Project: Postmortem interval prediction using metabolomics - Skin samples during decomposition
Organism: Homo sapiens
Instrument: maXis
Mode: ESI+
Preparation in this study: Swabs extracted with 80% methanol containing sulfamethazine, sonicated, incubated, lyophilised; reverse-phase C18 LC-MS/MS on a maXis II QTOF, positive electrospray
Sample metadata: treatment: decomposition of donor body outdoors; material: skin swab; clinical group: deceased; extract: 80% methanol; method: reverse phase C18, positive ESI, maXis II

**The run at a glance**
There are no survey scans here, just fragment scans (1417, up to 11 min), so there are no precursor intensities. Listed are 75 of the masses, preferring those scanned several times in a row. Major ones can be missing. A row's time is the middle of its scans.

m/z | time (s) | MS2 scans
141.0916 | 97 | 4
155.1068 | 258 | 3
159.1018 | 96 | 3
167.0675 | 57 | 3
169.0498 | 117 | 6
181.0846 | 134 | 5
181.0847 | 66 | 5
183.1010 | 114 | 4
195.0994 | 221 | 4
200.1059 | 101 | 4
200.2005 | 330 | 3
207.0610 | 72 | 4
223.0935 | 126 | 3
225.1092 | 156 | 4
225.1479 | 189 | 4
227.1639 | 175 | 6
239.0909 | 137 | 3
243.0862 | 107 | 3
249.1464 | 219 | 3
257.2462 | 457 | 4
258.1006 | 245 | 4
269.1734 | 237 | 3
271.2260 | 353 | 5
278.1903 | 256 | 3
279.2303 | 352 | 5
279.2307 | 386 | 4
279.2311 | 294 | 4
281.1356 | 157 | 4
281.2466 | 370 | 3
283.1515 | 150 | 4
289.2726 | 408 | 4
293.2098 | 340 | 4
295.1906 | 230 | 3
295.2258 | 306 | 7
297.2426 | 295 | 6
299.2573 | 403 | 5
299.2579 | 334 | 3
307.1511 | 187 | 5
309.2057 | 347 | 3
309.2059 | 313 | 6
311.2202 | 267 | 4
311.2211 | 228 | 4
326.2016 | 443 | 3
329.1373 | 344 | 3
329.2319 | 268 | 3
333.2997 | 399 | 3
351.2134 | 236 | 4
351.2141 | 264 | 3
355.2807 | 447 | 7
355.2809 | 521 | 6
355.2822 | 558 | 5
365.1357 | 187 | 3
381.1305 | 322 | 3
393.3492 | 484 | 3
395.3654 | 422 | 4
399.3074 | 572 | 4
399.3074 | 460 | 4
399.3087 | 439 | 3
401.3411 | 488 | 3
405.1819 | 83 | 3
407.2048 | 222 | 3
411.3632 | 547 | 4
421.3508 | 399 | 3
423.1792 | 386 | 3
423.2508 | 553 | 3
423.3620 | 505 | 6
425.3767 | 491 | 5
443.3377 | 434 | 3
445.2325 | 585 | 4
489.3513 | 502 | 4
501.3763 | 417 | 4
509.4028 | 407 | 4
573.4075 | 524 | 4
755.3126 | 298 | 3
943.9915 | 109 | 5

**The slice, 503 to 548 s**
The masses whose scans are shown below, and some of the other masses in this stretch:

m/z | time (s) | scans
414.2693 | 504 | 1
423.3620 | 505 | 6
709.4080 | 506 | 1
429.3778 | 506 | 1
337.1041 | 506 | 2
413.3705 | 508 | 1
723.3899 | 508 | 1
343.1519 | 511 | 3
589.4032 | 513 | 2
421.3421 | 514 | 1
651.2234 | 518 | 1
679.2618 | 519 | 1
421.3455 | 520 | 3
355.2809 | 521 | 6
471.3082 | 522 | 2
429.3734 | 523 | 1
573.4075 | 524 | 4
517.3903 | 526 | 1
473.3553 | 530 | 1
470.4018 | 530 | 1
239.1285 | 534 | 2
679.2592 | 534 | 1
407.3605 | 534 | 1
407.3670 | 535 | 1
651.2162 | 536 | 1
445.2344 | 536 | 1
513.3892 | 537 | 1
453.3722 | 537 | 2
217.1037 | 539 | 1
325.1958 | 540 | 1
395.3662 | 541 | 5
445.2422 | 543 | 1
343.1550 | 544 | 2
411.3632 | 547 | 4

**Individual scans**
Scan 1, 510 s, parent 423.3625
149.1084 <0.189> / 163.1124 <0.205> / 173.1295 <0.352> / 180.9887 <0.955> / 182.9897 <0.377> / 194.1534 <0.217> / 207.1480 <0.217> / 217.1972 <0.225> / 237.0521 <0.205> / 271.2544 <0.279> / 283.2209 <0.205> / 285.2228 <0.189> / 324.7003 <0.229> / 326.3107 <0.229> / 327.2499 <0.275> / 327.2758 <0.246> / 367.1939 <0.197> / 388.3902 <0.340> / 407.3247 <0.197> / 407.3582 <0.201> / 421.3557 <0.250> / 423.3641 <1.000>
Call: Ion formula probably C30H47O+. This scan alone may not settle the call. Some main peaks are unassigned, so the spectrum may be mixed.

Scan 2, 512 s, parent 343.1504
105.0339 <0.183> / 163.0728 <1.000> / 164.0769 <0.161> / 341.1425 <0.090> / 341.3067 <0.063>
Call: Ion formula C20H23O5+; adduct and structure open. This scan alone may not settle the call. Some main peaks are unassigned, so the spectrum may be mixed.

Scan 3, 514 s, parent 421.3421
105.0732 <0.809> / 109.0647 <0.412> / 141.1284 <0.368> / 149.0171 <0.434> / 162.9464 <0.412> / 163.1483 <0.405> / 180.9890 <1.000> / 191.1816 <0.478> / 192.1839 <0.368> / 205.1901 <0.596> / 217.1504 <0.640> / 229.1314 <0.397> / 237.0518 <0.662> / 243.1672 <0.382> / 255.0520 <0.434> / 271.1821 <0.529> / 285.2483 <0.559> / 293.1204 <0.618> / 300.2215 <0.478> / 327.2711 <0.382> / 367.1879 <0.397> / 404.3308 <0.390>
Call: Ion formula probably C30H45O+. This scan alone may not settle the call. Some main peaks are unassigned, so the spectrum may be mixed.

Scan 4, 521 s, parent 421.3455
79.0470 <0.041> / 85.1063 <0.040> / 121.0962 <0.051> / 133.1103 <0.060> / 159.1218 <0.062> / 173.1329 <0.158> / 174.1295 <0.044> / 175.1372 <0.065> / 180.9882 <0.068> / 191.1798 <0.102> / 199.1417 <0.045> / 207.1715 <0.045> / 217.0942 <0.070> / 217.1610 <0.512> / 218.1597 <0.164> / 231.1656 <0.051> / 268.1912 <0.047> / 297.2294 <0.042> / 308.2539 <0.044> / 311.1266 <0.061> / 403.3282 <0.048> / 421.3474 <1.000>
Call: Ion formula C30H45O+; adduct and structure open. This scan alone may not settle the call.
Assigned peaks: m/z 173.1329 C13H17+; m/z 191.1798 C14H23+; m/z 217.1610 C15H21O+; m/z 421.3474 C30H45O+ (precursor)

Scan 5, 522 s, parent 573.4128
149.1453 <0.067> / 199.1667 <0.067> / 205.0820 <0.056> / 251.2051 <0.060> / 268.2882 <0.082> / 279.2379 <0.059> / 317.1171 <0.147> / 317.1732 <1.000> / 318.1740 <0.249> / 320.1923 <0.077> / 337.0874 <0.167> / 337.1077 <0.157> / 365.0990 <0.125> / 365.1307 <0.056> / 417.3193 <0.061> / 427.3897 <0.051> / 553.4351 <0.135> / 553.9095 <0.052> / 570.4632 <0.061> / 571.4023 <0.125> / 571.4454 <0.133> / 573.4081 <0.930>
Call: Ion formula probably C33H58NaO6+. This scan alone may not settle the call.

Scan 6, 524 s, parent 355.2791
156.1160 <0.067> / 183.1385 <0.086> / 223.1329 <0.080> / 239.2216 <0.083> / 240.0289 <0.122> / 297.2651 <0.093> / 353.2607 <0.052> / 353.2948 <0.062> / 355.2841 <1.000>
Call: Ion formula probably C21H39O4+. This scan alone may not settle the call.

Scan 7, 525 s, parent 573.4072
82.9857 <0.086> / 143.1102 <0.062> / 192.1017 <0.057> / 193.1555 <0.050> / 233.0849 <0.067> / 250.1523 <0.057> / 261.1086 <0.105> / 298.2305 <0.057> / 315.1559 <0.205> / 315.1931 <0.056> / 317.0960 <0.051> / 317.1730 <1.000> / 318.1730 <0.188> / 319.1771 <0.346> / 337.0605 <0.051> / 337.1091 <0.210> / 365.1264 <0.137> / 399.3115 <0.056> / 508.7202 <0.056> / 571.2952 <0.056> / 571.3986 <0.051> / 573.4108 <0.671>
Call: C33H58NaO6+; most likely C33H58O6 as [M+Na]+. No structure assigned. This scan alone may not settle the call.
Assigned peaks: m/z 193.1555 C11H22NaO+; m/z 261.1086 C13H18NaO4+; m/z 317.1730 C17H26NaO4+; m/z 573.4108 C33H58NaO6+ (precursor)

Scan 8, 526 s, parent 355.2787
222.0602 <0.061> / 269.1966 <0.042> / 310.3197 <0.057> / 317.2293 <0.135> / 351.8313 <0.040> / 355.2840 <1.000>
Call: Ion formula probably C19H40NaO4+. May be an in-source fragment.

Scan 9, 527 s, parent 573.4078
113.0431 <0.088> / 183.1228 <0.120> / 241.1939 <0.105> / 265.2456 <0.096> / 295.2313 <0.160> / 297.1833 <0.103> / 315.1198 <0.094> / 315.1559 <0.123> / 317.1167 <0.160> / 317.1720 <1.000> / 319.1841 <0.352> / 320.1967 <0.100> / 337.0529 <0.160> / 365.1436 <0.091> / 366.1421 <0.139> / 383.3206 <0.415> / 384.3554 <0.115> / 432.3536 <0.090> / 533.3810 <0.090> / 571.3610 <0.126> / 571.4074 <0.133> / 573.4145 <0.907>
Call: Ion formula probably C33H58NaO6+. This scan alone may not settle the call.

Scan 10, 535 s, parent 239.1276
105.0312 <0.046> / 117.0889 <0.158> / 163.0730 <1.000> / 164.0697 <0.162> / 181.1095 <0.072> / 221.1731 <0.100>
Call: Ion formula C13H19O4+; adduct and structure open. This scan alone may not settle the call. Some main peaks are unassigned, so the spectrum may be mixed.

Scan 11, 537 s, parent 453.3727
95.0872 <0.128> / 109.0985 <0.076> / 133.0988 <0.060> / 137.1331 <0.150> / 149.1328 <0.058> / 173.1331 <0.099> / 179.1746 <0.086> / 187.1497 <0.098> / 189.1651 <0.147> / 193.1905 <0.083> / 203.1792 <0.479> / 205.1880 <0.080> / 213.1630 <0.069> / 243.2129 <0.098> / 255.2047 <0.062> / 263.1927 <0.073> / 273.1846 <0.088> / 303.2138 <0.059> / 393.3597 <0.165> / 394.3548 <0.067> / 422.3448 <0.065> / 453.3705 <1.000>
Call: Ion formula probably C31H49O2+.
Possible structures for C31H48O2 [M+H]+ (probability): COC(=O)C12CCC(C)(C)CC1C1=CCC3C4(C)CCC(C(C)C)=C4CCC3(C)C1(C)CC2 (0.09); COC(=O)C12CCC(C)(C)CC1C1=CCC3C4(C)CCC(C)C(C)=C4CCC3(C)C1(C)CC2 (0.08); none of these (0.83)
Assigned peaks: m/z 95.0872 C7H11+; m/z 137.1331 C10H17+; m/z 149.1328 C11H17+; m/z 173.1331 C13H17+; m/z 187.1497 C14H19+; m/z 189.1651 C14H21+; m/z 203.1792 C15H23+; m/z 213.1630 C16H21+; m/z 243.2129 C18H27+; m/z 273.1846 C18H25O2+; m/z 453.3705 C31H49O2+ (precursor)

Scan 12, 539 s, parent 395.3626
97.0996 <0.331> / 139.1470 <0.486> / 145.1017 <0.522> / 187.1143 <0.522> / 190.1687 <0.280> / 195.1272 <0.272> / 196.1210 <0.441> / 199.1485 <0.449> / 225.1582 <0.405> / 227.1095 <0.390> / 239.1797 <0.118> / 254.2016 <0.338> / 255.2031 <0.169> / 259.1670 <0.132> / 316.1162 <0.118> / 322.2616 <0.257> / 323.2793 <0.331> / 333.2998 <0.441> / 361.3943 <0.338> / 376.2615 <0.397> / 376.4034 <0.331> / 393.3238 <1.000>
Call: By mass alone: 145.1017 C11H13+, 139.1470 C10H19+, 97.0996 C7H13+.

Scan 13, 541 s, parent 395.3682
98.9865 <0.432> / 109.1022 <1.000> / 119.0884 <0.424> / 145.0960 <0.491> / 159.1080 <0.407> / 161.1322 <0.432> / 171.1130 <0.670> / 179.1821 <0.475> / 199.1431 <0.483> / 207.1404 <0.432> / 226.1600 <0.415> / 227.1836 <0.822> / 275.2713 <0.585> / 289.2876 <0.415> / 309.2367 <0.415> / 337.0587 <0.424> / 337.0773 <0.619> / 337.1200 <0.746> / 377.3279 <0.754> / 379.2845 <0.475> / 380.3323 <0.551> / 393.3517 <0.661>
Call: Ion formula probably C29H47+. This scan alone may not settle the call. Some main peaks are unassigned, so the spectrum may be mixed.

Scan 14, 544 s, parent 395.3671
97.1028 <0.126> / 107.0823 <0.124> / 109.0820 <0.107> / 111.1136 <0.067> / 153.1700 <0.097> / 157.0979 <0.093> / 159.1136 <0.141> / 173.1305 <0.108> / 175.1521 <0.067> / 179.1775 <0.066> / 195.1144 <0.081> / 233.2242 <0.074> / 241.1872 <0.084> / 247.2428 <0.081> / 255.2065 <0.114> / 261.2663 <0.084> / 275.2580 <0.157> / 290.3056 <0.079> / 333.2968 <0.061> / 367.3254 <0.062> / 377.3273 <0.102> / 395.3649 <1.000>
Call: Ion formula probably C29H47+. This scan alone may not settle the call.

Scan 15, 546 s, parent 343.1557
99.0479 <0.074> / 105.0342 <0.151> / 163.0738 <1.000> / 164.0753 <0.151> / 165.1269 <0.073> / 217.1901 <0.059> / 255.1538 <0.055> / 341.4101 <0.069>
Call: [M+H]+ of C20H22O5; best candidate, uncertain: Di(propylene glycol) dibenzoate, CC(COCC(C)OC(=O)c1ccccc1)OC(=O)c1ccccc1. Class: Benzene and substituted derivatives.
Possible structures for C20H22O5 [M+H]+ (probability): Di(propylene glycol) dibenzoate, CC(COCC(C)OC(=O)c1ccccc1)OC(=O)c1ccccc1 (0.60); 2-(2-benzoyloxypropoxy)propyl benzoate, CC(COC(=O)c1ccccc1)OCC(C)OC(=O)c1ccccc1 (0.11); 3-(3-benzoyloxypropoxy)propyl benzoate, O=C(OCCCOCCCOC(=O)c1ccccc1)c1ccccc1 (0.10); 2-(1-benzoyloxypropan-2-yloxy)propyl benzoate, CC(COC(=O)c1ccccc1)OC(C)COC(=O)c1ccccc1 (0.09); none of these (0.10)
Assigned peaks: m/z 105.0342 C7H5O+; m/z 163.0738 C10H11O2+; m/z 165.1269 C11H17O+

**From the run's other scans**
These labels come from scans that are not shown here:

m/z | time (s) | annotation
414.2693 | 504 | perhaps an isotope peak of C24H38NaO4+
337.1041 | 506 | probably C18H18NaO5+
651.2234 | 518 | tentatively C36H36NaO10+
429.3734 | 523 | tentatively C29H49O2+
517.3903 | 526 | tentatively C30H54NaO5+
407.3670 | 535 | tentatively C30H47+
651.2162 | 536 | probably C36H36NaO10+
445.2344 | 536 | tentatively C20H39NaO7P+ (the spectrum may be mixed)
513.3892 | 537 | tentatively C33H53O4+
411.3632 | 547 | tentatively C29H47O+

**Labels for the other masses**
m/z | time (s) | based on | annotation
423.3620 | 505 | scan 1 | tentatively C30H47O+ (the spectrum may be mixed)
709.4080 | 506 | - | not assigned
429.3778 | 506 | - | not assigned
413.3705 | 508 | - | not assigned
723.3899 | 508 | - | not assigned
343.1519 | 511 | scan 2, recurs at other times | probably C20H23O5+ (the spectrum may be mixed) (perhaps background, or a peak's tail)
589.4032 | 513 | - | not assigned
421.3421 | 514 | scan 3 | tentatively C30H45O+ (the spectrum may be mixed)
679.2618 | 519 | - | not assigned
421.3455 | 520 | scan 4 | probably C30H45O+
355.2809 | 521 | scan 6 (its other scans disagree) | tentatively C21H39O4+
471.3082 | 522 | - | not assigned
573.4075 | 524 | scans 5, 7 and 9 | probably C33H58O6 [M+Na]+
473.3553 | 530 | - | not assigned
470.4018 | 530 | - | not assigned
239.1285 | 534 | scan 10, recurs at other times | probably C13H19O4+ (the spectrum may be mixed) (perhaps background, or a peak's tail)
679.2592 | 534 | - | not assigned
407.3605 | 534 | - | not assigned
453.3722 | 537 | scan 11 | tentatively C31H49O2+
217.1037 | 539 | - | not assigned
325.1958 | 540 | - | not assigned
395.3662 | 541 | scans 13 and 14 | tentatively C29H47+ (the spectrum may be mixed)
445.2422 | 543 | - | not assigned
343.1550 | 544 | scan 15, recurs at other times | tentatively Di(propylene glycol) dibenzoate, C20H22O5 [M+H]+, usually a lab contaminant (perhaps background, or a peak's tail)